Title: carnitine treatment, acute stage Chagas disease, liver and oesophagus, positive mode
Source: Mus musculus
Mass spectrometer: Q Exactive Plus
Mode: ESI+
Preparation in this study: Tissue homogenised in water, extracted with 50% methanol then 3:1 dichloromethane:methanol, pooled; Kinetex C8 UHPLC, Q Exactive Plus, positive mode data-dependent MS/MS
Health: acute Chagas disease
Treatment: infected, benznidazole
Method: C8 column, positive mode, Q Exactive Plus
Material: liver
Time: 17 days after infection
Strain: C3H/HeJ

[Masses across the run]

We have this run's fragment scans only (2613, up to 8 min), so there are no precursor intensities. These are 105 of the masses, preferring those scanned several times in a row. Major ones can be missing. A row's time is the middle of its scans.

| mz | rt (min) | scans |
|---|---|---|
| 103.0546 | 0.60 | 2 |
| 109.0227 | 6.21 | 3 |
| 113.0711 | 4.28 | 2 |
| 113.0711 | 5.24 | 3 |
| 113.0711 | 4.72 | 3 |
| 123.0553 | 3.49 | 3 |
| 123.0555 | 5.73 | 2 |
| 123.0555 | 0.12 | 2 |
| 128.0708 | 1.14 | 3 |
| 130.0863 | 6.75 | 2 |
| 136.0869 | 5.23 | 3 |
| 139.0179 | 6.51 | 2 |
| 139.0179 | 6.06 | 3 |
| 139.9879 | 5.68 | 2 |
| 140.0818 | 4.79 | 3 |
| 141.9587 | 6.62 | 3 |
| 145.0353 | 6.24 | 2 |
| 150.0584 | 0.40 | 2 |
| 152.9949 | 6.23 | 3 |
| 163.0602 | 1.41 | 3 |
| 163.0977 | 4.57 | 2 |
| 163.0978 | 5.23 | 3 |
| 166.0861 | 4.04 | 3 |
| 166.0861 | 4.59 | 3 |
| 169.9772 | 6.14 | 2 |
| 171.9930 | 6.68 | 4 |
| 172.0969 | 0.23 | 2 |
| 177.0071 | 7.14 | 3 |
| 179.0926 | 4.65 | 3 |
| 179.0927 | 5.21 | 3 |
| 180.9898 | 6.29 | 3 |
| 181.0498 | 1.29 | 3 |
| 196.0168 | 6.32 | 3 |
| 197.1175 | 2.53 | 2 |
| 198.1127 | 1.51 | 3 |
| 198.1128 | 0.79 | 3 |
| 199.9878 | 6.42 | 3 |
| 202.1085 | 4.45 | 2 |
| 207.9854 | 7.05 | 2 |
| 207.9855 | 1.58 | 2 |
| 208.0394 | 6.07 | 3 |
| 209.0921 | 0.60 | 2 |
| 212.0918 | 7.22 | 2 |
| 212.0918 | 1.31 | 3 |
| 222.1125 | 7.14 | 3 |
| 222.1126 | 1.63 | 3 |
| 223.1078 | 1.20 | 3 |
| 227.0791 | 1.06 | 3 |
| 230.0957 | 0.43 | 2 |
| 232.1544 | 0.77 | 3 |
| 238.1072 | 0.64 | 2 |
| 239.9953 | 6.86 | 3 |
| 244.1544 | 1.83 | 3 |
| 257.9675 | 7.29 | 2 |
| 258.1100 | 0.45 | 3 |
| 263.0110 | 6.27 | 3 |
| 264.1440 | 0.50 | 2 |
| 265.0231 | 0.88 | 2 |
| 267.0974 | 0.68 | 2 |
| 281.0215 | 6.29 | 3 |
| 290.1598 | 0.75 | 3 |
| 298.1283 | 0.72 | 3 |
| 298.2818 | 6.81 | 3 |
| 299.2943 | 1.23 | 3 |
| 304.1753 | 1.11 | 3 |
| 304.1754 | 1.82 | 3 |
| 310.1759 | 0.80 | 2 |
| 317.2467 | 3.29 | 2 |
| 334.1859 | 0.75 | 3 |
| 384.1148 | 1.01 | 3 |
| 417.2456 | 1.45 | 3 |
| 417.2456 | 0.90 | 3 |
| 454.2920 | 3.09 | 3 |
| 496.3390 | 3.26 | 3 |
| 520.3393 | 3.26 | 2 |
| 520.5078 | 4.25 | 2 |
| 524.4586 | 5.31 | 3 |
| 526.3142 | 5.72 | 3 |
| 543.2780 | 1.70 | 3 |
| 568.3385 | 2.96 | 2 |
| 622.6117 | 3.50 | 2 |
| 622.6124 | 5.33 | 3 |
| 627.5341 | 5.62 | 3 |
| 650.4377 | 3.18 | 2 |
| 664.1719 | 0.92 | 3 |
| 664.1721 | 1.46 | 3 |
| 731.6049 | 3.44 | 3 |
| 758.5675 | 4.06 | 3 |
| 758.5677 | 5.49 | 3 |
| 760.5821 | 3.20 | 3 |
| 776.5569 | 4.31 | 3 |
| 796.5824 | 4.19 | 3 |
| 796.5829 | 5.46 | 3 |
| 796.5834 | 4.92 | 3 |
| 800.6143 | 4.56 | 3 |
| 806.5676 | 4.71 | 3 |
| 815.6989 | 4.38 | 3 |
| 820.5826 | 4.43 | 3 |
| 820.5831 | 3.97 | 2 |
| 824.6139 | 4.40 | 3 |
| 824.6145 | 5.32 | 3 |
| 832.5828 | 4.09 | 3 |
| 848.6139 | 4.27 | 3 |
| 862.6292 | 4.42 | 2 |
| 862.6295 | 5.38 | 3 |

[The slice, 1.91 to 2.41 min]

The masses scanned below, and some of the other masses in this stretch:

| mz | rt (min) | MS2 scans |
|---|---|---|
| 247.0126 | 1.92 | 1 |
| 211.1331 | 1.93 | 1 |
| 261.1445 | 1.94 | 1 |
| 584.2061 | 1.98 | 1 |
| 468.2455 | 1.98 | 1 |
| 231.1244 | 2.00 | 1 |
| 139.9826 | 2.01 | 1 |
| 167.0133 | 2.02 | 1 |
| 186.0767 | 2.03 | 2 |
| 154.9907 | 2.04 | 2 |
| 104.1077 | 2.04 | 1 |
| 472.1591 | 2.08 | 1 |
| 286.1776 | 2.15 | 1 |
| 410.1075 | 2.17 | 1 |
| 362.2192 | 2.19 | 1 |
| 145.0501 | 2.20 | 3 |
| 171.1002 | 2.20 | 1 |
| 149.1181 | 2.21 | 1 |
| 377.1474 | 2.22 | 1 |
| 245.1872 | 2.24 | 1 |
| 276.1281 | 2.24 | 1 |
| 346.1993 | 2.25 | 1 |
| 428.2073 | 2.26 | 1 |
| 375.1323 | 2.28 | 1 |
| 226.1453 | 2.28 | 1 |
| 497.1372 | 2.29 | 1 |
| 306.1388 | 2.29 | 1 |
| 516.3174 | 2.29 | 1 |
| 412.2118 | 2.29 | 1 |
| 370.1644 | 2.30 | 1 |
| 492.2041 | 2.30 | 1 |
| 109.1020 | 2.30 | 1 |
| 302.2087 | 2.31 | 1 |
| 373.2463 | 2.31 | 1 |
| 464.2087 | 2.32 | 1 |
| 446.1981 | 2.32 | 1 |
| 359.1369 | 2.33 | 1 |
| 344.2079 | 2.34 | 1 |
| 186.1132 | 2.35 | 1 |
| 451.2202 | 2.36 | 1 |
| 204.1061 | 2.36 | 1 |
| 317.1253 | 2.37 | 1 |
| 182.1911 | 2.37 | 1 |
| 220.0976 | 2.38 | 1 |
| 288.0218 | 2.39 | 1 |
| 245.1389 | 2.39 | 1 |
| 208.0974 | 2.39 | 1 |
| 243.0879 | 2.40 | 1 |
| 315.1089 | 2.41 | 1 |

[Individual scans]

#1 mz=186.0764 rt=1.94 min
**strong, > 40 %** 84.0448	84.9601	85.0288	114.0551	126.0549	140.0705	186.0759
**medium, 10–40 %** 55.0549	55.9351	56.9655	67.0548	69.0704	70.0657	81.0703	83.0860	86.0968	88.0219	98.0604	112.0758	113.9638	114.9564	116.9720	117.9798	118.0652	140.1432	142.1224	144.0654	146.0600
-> Best ion formula, uncertain: C8H12NO4+. Estimated probability 0.67.
Peak formulas, by exact mass: 55.0549 = C4H7+ | 67.0548 = C5H7+ | 69.0704 = C5H9+ | 70.0657 = C4H8N+ | 81.0703 = C6H9+ | 83.0860 = C6H11+ | 84.0448 = C4H6NO+ | 85.0288 = C4H5O2+ | 86.0968 = C5H12N+ | 98.0604 = C5H8NO+ | 112.0758 = C6H10NO+ | 114.0551 = C5H8NO2+ | 126.0549 = C6H8NO2+ | 140.0705 = C7H10NO2+ | 144.0654 = C6H10NO3+ | 186.0759 = precursor

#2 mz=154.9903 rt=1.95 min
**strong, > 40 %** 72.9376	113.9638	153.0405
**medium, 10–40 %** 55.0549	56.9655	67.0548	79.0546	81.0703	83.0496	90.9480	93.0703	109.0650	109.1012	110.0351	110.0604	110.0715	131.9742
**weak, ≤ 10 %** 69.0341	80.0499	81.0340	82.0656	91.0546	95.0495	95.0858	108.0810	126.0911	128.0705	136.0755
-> Reads as iron adduct ion (FeC4H7N2O+). Estimated probability 0.94.

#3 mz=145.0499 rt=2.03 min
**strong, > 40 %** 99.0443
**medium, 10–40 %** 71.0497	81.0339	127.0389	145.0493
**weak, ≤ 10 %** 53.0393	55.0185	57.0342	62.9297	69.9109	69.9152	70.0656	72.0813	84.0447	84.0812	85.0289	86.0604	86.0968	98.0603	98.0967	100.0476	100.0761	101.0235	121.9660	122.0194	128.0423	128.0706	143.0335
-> Composition C6H9O4+; not identified further. Estimated probability 1.00.
Peak formulas, by exact mass: 53.0393 = C4H5+ | 57.0342 = C3H5O+ | 71.0497 = C4H7O+ | 81.0339 = C5H5O+ | 85.0289 = C4H5O2+ | 99.0443 = C5H7O2+ | 127.0389 = C6H7O3+ | 145.0493 = precursor

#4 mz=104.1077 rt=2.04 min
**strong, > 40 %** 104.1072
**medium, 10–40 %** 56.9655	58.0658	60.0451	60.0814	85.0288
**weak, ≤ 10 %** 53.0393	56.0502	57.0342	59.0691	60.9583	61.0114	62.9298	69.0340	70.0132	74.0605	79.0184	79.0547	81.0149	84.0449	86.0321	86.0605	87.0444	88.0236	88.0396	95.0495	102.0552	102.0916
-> Best ion formula, uncertain: C5H14NO+. Estimated probability 0.83.
Peak formulas, by exact mass: 56.0502 = C3H6N+ | 57.0342 = C3H5O+ | 58.0658 = C3H8N+ | 60.0451 = C2H6NO+ | 60.0814 = C3H10N+ | 104.1072 = precursor

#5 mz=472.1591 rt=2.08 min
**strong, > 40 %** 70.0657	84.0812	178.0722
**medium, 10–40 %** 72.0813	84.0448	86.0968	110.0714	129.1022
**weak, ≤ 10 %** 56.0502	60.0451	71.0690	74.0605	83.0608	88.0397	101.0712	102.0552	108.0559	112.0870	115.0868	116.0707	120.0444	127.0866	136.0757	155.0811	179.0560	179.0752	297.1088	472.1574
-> [M+H]+ of C20H21N7O7; best candidate, uncertain: 10-Formyldihydrofolate, Nc1nc2c(c(=O)[nH]1)N=C(CN(C=O)c1ccc(C(=O)NC(CCC(=O)O)C(=O)O)cc1)CN2. Estimated probability 0.65.
Peak formulas, by exact mass: 56.0502 = C3H6N+ | 60.0451 = C2H6NO+ | 70.0657 = C4H8N+ | 72.0813 = C4H10N+ | 74.0605 = C3H8NO+ | 84.0448 = C4H6NO+ | 84.0812 = C5H10N+ | 86.0968 = C5H12N+ | 102.0552 = C4H8NO2+ | 110.0714 = C5H8N3+ | 115.0868 = C5H11N2O+ | 116.0707 = C5H10NO2+ | 120.0444 = C7H6NO+ | 129.1022 = C6H13N2O+ | 472.1574 = precursor
Possible structures for C20H21N7O7 [M+H]+ (probability): 10-Formyldihydrofolate, Nc1nc2c(c(=O)[nH]1)N=C(CN(C=O)c1ccc(C(=O)NC(CCC(=O)O)C(=O)O)cc1)CN2 0.65 | Nc1nc2c(c(=O)[nH]1)N=C(CNc1ccc(C(=O)NC(CCC(=O)OC=O)C(=O)O)cc1)CN2 0.07 | Nc1nc2c(c(=O)[nH]1)N(C=O)C(CNc1ccc(C(=O)NC(CCC(=O)O)C(=O)O)cc1)C=N2 0.05 | Nc1nc2c(c(=O)[nH]1)N=C(CNc1ccc(C(=O)N(C=O)C(CCC(=O)O)C(=O)O)cc1)CN2 0.04 | none of these 0.19

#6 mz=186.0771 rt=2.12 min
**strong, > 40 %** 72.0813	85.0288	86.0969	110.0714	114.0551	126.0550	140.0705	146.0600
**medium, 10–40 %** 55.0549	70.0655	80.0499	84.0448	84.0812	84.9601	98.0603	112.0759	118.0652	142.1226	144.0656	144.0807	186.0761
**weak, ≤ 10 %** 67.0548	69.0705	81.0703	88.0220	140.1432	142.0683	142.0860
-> Composition C8H12NO4+; not identified further. Estimated probability 0.92.
Peak formulas, by exact mass: 55.0549 = C4H7+ | 67.0548 = C5H7+ | 69.0705 = C5H9+ | 70.0655 = C4H8N+ | 72.0813 = C4H10N+ | 80.0499 = C5H6N+ | 81.0703 = C6H9+ | 84.0448 = C4H6NO+ | 84.0812 = C5H10N+ | 85.0288 = C4H5O2+ | 86.0969 = C5H12N+ | 98.0603 = C5H8NO+ | 114.0551 = C5H8NO2+ | 126.0550 = C6H8NO2+ | 140.0705 = C7H10NO2+ | 142.0860 = C7H12NO2+ | 144.0656 = C6H10NO3+ | 186.0761 = precursor

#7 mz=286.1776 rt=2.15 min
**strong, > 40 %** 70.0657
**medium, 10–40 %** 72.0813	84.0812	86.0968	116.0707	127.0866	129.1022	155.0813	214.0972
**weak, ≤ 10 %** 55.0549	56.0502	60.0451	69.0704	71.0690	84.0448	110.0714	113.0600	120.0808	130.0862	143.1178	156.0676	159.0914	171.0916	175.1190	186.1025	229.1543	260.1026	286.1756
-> Ion C13H24N3O4+, likely [M+H]+ of C13H23N3O4; structure open. Estimated probability 0.95.
Peak formulas, by exact mass: 55.0549 = C4H7+ | 60.0451 = C2H6NO+ | 69.0704 = C5H9+ | 70.0657 = C4H8N+ | 72.0813 = C4H10N+ | 84.0448 = C4H6NO+ | 84.0812 = C5H10N+ | 86.0968 = C5H12N+ | 110.0714 = C5H8N3+ | 116.0707 = C5H10NO2+ | 120.0808 = C8H10N+ | 127.0866 = C6H11N2O+ | 129.1022 = C6H13N2O+ | 143.1178 = C7H15N2O+ | 155.0813 = C7H11N2O2+ | 159.0914 = C10H11N2+ | 171.0916 = C11H11N2+ | 186.1025 = C11H12N3+ | 229.1543 = C11H21N2O3+ | 286.1756 = precursor
Possible structures for C13H23N3O4 [M+H]+ (probability): Gly-Pro-Ile, CCC(C)C(NC(=O)C1CCCN1C(=O)CN)C(=O)O 0.15 | Gly-Pro-Leu, CC(C)CC(NC(=O)C1CCCN1C(=O)CN)C(=O)O 0.10 | none of these 0.75

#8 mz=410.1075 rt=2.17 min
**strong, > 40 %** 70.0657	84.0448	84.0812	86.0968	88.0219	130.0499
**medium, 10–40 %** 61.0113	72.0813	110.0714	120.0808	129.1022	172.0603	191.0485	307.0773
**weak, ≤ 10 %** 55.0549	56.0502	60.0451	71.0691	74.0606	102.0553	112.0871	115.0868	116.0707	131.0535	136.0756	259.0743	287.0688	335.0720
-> Ion C14H24N3O7S2+, likely [M+H]+ of C14H23N3O7S2; structure open. Estimated probability 0.81.
Peak formulas, by exact mass: 55.0549 = C4H7+ | 56.0502 = C3H6N+ | 60.0451 = C2H6NO+ | 61.0113 = C2H5S+ | 70.0657 = C4H8N+ | 72.0813 = C4H10N+ | 74.0606 = C3H8NO+ | 84.0448 = C4H6NO+ | 84.0812 = C5H10N+ | 86.0968 = C5H12N+ | 88.0219 = C3H6NS+ | 102.0553 = C4H8NO2+ | 110.0714 = C5H8N3+ | 112.0871 = C5H10N3+ | 115.0868 = C5H11N2O+ | 116.0707 = C5H10NO2+ | 120.0808 = C8H10N+ | 129.1022 = C6H13N2O+ | 130.0499 = C5H8NO3+ | 136.0756 = C8H10NO+ | 172.0603 = C7H10NO4+ | 259.0743 = C10H15N2O4S+ | 287.0688 = C11H15N2O5S+ | 307.0773 = C11H19N2O4S2+ | 335.0720 = C12H19N2O5S2+
Possible structures for C14H23N3O7S2 [M+H]+ (probability): CSCSCC(NC(=O)CCC(NC(C)=O)C(=O)O)C(=O)NCC(=O)O (in silico) 0.13 | CSCSCC(NC(=O)C(CCC(=O)O)NC(C)=O)C(=O)NCC(=O)O 0.08 | CSSCCC(NC(=O)CCC(NC(C)=O)C(=O)O)C(=O)NCC(=O)O (in silico) 0.03 | none of these 0.76

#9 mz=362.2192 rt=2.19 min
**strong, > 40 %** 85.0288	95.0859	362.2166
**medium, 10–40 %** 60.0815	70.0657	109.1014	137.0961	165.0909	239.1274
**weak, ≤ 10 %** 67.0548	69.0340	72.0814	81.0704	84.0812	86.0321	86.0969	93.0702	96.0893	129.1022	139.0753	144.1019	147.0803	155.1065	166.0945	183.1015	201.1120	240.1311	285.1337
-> Lipid CAR 10:1;O3 (C17H31NO7, [M+H]+); chains and positions are not fixed. Estimated probability 0.98.
Peak formulas, by exact mass: 60.0815 = C3H10N+ | 67.0548 = C5H7+ | 70.0657 = C4H8N+ | 81.0704 = C6H9+ | 84.0812 = C5H10N+ | 85.0288 = C4H5O2+ | 86.0969 = C5H12N+ | 93.0702 = C7H9+ | 95.0859 = C7H11+ | 109.1014 = C8H13+ | 137.0961 = C9H13O+ | 139.0753 = C8H11O2+ | 144.1019 = C7H14NO2+ | 155.1065 = C9H15O2+ | 165.0909 = C10H13O2+ | 183.1015 = C10H15O3+ | 201.1120 = C10H17O4+ | 362.2166 = precursor

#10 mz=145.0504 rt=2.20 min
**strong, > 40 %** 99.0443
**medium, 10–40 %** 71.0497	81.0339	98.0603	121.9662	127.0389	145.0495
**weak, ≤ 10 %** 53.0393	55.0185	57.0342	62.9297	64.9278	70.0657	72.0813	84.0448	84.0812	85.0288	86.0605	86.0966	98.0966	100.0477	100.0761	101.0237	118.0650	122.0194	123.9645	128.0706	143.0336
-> Composition C6H9O4+; not identified further. Estimated probability 1.00.
Peak formulas, by exact mass: 53.0393 = C4H5+ | 55.0185 = C3H3O+ | 57.0342 = C3H5O+ | 71.0497 = C4H7O+ | 81.0339 = C5H5O+ | 85.0288 = C4H5O2+ | 99.0443 = C5H7O2+ | 127.0389 = C6H7O3+ | 145.0495 = precursor

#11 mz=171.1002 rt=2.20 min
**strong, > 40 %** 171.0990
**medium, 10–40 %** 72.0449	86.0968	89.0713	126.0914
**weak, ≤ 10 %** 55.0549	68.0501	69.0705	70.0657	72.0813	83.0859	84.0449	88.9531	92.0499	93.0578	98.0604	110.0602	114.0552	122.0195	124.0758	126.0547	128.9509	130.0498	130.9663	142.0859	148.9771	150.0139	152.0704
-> By mass alone: 114.0552 C5H8NO2+, 98.0604 C5H8NO+, 83.0859 C6H11+.

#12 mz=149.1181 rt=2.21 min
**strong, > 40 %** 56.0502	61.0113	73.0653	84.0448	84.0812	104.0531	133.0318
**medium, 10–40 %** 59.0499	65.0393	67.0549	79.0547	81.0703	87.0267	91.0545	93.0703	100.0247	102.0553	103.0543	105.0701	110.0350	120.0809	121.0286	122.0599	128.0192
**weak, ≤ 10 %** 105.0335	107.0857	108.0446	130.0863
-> By mass alone: 120.0809 C8H10N+, 107.0857 C8H11+, 105.0701 C8H9+, 84.0812 C5H10N+, 73.0653 C4H9O+, 59.0499 C3H7O+. Often a marker: 84.0812 (lysine or pipecolate immonium); isomers are possible.

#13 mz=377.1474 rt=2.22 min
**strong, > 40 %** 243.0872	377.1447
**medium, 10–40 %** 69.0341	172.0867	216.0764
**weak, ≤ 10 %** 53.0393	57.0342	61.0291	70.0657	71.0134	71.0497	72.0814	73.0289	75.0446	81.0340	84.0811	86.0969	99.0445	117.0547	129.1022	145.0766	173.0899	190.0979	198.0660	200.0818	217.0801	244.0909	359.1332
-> Neutral formula C17H20N4O6 ([M+H]+); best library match Riboflavin, SMILES Cc1cc2nc3c(=O)[nH]c(=O)nc-3n(CC(O)C(O)C(O)CO)c2cc1C.
Peak formulas, by exact mass: 53.0393 = C4H5+ | 57.0342 = C3H5O+ | 61.0291 = C2H5O2+ | 69.0341 = C4H5O+ | 71.0134 = C3H3O2+ | 71.0497 = C4H7O+ | 73.0289 = C3H5O2+ | 75.0446 = C3H7O2+ | 81.0340 = C5H5O+ | 99.0445 = C5H7O2+ | 117.0547 = C5H9O3+ | 172.0867 = C10H10N3+ | 190.0979 = C10H12N3O+ | 198.0660 = C11H8N3O+ | 200.0818 = C11H10N3O+ | 216.0764 = C11H10N3O2+ | 377.1447 = precursor

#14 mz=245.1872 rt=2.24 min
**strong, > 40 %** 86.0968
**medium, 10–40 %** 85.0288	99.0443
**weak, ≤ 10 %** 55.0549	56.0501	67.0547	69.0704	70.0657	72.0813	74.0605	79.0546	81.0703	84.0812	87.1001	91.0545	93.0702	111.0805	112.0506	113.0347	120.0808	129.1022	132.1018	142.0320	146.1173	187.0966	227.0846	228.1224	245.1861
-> Tentatively Leucylleucine, CC(C)CC(N)C(=O)NC(CC(C)C)C(=O)O or a related isomer (C12H24N2O3, [M+H]+). Estimated probability 0.52.
Peak formulas, by exact mass: 69.0704 = C5H9+ | 70.0657 = C4H8N+ | 84.0812 = C5H10N+ | 85.0288 = C4H5O2+ | 86.0968 = C5H12N+ | 99.0443 = C5H7O2+ | 113.0347 = C4H5N2O2+ | 120.0808 = C8H10N+ | 245.1861 = precursor

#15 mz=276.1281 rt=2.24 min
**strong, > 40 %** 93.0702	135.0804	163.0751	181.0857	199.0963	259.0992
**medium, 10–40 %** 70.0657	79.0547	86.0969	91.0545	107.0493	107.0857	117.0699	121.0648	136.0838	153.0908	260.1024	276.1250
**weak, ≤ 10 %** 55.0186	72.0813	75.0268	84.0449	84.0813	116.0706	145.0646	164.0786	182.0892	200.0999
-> Ion C12H22NO4S+, likely [M+NH4]+ of C12H18O4S; structure open. Estimated probability 0.81.
Peak formulas, by exact mass: 55.0186 = C3H3O+ | 75.0268 = C3H7S+ | 79.0547 = C6H7+ | 91.0545 = C7H7+ | 93.0702 = C7H9+ | 107.0493 = C7H7O+ | 107.0857 = C8H11+ | 117.0699 = C9H9+ | 121.0648 = C8H9O+ | 135.0804 = C9H11O+ | 145.0646 = C10H9O+ | 153.0908 = C9H13O2+ | 163.0751 = C10H11O2+ | 181.0857 = C10H13O3+ | 199.0963 = C10H15O4+ | 259.0992 = C12H19O4S+ | 276.1250 = precursor

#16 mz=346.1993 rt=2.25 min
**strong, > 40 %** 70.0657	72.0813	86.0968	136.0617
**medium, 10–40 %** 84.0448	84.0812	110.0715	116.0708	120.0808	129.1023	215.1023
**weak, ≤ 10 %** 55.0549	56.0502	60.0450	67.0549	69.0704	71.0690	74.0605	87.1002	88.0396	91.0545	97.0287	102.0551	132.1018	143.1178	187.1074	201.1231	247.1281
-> Best ion formula, uncertain: C15H28N3O6+. Estimated probability 0.69.
Peak formulas, by exact mass: 55.0549 = C4H7+ | 56.0502 = C3H6N+ | 60.0450 = C2H6NO+ | 67.0549 = C5H7+ | 69.0704 = C5H9+ | 70.0657 = C4H8N+ | 72.0813 = C4H10N+ | 74.0605 = C3H8NO+ | 84.0448 = C4H6NO+ | 84.0812 = C5H10N+ | 86.0968 = C5H12N+ | 88.0396 = C3H6NO2+ | 91.0545 = C7H7+ | 97.0287 = C5H5O2+ | 102.0551 = C4H8NO2+ | 110.0715 = C5H8N3+ | 116.0708 = C5H10NO2+ | 120.0808 = C8H10N+ | 129.1023 = C6H13N2O+ | 132.1018 = C6H14NO2+ | 143.1178 = C7H15N2O+ | 187.1074 = C8H15N2O3+ | 201.1231 = C9H17N2O3+ | 215.1023 = C9H15N2O4+ | 247.1281 = C10H19N2O5+

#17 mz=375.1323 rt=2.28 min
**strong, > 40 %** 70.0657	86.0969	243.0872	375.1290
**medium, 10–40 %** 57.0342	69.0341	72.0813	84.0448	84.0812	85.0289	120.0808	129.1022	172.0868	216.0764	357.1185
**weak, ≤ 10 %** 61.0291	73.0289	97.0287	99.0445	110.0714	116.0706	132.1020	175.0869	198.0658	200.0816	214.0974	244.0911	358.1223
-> By mass alone: 172.0868 C10H10N3+, 120.0808 C8H10N+, 116.0706 C5H10NO2+, 97.0287 C5H5O2+, 86.0969 C5H12N+, 85.0289 C4H5O2+, 84.0812 C5H10N+, 84.0448 C4H6NO+, 73.0289 C3H5O2+, 72.0813 C4H10N+, 70.0657 C4H8N+, 69.0341 C4H5O+, 57.0342 C3H5O+. Often a marker: 86.0969 (leucine or isoleucine immonium), 84.0812 (lysine or pipecolate immonium), 70.0657 (proline immonium); isomers are possible. Candidate ion formulas, none certain: C14H23N4O6S+, score 0.22; C17H20ClN6O2+, score 0.10.

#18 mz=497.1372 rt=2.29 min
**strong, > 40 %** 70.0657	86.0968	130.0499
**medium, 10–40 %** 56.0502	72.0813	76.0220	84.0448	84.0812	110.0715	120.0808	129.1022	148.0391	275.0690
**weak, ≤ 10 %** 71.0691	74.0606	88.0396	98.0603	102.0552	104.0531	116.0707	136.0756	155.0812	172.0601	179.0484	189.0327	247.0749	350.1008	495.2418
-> By mass alone: 130.0499 C5H8NO3+, 120.0808 C8H10N+, 116.0707 C5H10NO2+, 102.0552 C4H8NO2+, 86.0968 C5H12N+, 84.0812 C5H10N+, 84.0448 C4H6NO+, 74.0606 C3H8NO+, 72.0813 C4H10N+, 70.0657 C4H8N+, 56.0502 C3H6N+. Often a marker: 86.0968 (leucine or isoleucine immonium), 84.0812 (lysine or pipecolate immonium), 84.0448 (glutamate or glutamine fragment); isomers are possible.

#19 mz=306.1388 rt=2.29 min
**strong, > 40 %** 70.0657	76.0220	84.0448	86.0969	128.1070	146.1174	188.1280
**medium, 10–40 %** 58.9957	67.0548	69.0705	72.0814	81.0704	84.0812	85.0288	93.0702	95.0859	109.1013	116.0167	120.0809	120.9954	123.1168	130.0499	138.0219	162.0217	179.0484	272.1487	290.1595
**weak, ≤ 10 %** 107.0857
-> By mass alone: 130.0499 C5H8NO3+, 123.1168 C9H15+, 120.0809 C8H10N+, 109.1013 C8H13+, 107.0857 C8H11+, 95.0859 C7H11+, 93.0702 C7H9+, 86.0969 C5H12N+, 85.0288 C4H5O2+, 84.0812 C5H10N+, 84.0448 C4H6NO+, 81.0704 C6H9+, 72.0814 C4H10N+, 70.0657 C4H8N+, 69.0705 C5H9+, 67.0548 C5H7+. Often a marker: 84.0812 (lysine or pipecolate immonium), 84.0448 (glutamate or glutamine fragment), 70.0657 (proline immonium); isomers are possible.

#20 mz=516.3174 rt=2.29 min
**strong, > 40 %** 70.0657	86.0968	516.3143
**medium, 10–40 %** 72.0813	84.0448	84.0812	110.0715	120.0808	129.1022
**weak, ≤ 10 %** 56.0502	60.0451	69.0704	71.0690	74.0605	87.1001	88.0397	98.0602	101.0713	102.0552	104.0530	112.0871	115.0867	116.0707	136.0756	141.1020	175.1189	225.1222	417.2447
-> By mass alone: 120.0808 C8H10N+, 116.0707 C5H10NO2+, 115.0867 C5H11N2O+, 102.0552 C4H8NO2+, 86.0968 C5H12N+, 84.0812 C5H10N+, 84.0448 C4H6NO+, 72.0813 C4H10N+, 70.0657 C4H8N+, 69.0704 C5H9+, 60.0451 C2H6NO+, 56.0502 C3H6N+. Often a marker: 86.0968 (leucine or isoleucine immonium), 84.0812 (lysine or pipecolate immonium), 84.0448 (glutamate or glutamine fragment); isomers are possible. Candidate ion formulas, none certain: C27H42N5O5+, score 0.08.

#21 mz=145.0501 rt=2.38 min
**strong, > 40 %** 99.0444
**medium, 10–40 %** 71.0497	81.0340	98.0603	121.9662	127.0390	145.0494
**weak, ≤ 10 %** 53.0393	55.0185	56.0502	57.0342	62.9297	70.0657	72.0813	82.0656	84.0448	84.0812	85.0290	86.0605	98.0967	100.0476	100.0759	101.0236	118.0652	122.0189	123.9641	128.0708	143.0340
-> Composition C6H9O4+; not identified further. Estimated probability 1.00.
Peak formulas, by exact mass: 53.0393 = C4H5+ | 55.0185 = C3H3O+ | 57.0342 = C3H5O+ | 71.0497 = C4H7O+ | 81.0340 = C5H5O+ | 85.0290 = C4H5O2+ | 99.0444 = C5H7O2+ | 127.0390 = C6H7O3+ | 145.0494 = precursor

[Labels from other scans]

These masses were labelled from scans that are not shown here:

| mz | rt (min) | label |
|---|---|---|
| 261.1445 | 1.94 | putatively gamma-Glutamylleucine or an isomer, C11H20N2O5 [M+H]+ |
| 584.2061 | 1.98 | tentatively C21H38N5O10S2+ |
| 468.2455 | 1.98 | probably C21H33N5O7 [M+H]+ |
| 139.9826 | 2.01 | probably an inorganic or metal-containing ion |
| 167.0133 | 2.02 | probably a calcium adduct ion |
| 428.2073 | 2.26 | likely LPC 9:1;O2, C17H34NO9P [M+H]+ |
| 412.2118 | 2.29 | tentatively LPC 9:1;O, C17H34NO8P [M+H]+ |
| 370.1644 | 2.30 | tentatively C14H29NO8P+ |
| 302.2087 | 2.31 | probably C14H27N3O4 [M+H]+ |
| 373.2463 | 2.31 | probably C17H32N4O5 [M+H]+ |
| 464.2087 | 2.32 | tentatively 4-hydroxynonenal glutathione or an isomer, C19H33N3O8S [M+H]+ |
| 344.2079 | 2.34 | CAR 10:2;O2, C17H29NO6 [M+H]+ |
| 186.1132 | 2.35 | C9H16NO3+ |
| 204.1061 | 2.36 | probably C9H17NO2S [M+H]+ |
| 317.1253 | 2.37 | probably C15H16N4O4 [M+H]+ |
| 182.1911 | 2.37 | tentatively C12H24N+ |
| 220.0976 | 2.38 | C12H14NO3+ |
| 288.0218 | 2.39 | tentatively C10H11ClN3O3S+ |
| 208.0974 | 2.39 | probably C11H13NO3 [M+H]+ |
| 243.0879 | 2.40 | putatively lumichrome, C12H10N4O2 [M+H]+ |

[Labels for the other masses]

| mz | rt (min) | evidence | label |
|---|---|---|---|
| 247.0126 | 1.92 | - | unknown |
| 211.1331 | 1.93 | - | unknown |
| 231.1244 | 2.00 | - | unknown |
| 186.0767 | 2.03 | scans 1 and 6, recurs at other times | tentatively C8H12NO4+ (perhaps background, or a peak's tail) |
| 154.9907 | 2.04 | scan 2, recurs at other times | probably an iron adduct ion (perhaps background, or a peak's tail) |
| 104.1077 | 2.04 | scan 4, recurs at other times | tentatively C5H14NO+ (perhaps background, or a peak's tail) |
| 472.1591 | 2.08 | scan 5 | tentatively 10-Formyldihydrofolate, C20H21N7O7 [M+H]+ |
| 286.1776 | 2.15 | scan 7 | probably C13H23N3O4 [M+H]+ |
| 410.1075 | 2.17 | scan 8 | probably C14H23N3O7S2 [M+H]+ |
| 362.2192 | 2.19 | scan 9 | CAR 10:1;O3, C17H31NO7 [M+H]+ |
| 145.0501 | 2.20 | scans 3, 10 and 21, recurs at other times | C6H9O4+ (perhaps background, or a peak's tail) |
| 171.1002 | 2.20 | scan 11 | unknown |
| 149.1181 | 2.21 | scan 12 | unknown |
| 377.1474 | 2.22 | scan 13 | putatively Riboflavin, C17H20N4O6 [M+H]+ |
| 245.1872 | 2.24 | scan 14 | tentatively Leucylleucine or an isomer, C12H24N2O3 [M+H]+ |
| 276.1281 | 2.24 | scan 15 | probably C12H18O4S [M+NH4]+ |
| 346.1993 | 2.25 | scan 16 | tentatively C15H28N3O6+ |
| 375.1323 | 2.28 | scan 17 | unknown |
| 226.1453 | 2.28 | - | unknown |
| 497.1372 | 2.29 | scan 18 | unknown |
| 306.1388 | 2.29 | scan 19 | unknown |
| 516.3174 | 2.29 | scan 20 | unknown |
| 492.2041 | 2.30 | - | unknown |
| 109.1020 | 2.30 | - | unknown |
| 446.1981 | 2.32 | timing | probably [M+H-H2O]+ of the molecule that gives 464.2087 (tentatively 4-hydroxynonenal glutathione or an isomer) |
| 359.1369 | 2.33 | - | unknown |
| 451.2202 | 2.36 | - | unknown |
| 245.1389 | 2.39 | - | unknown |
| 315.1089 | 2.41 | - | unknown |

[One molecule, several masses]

- At 2.32 min, 2 masses probably come from one molecule, tentatively 4-hydroxynonenal glutathione or an isomer (C19H33N3O8S): 464.2087 [M+H]+ and 446.1981 [M+H-H2O]+.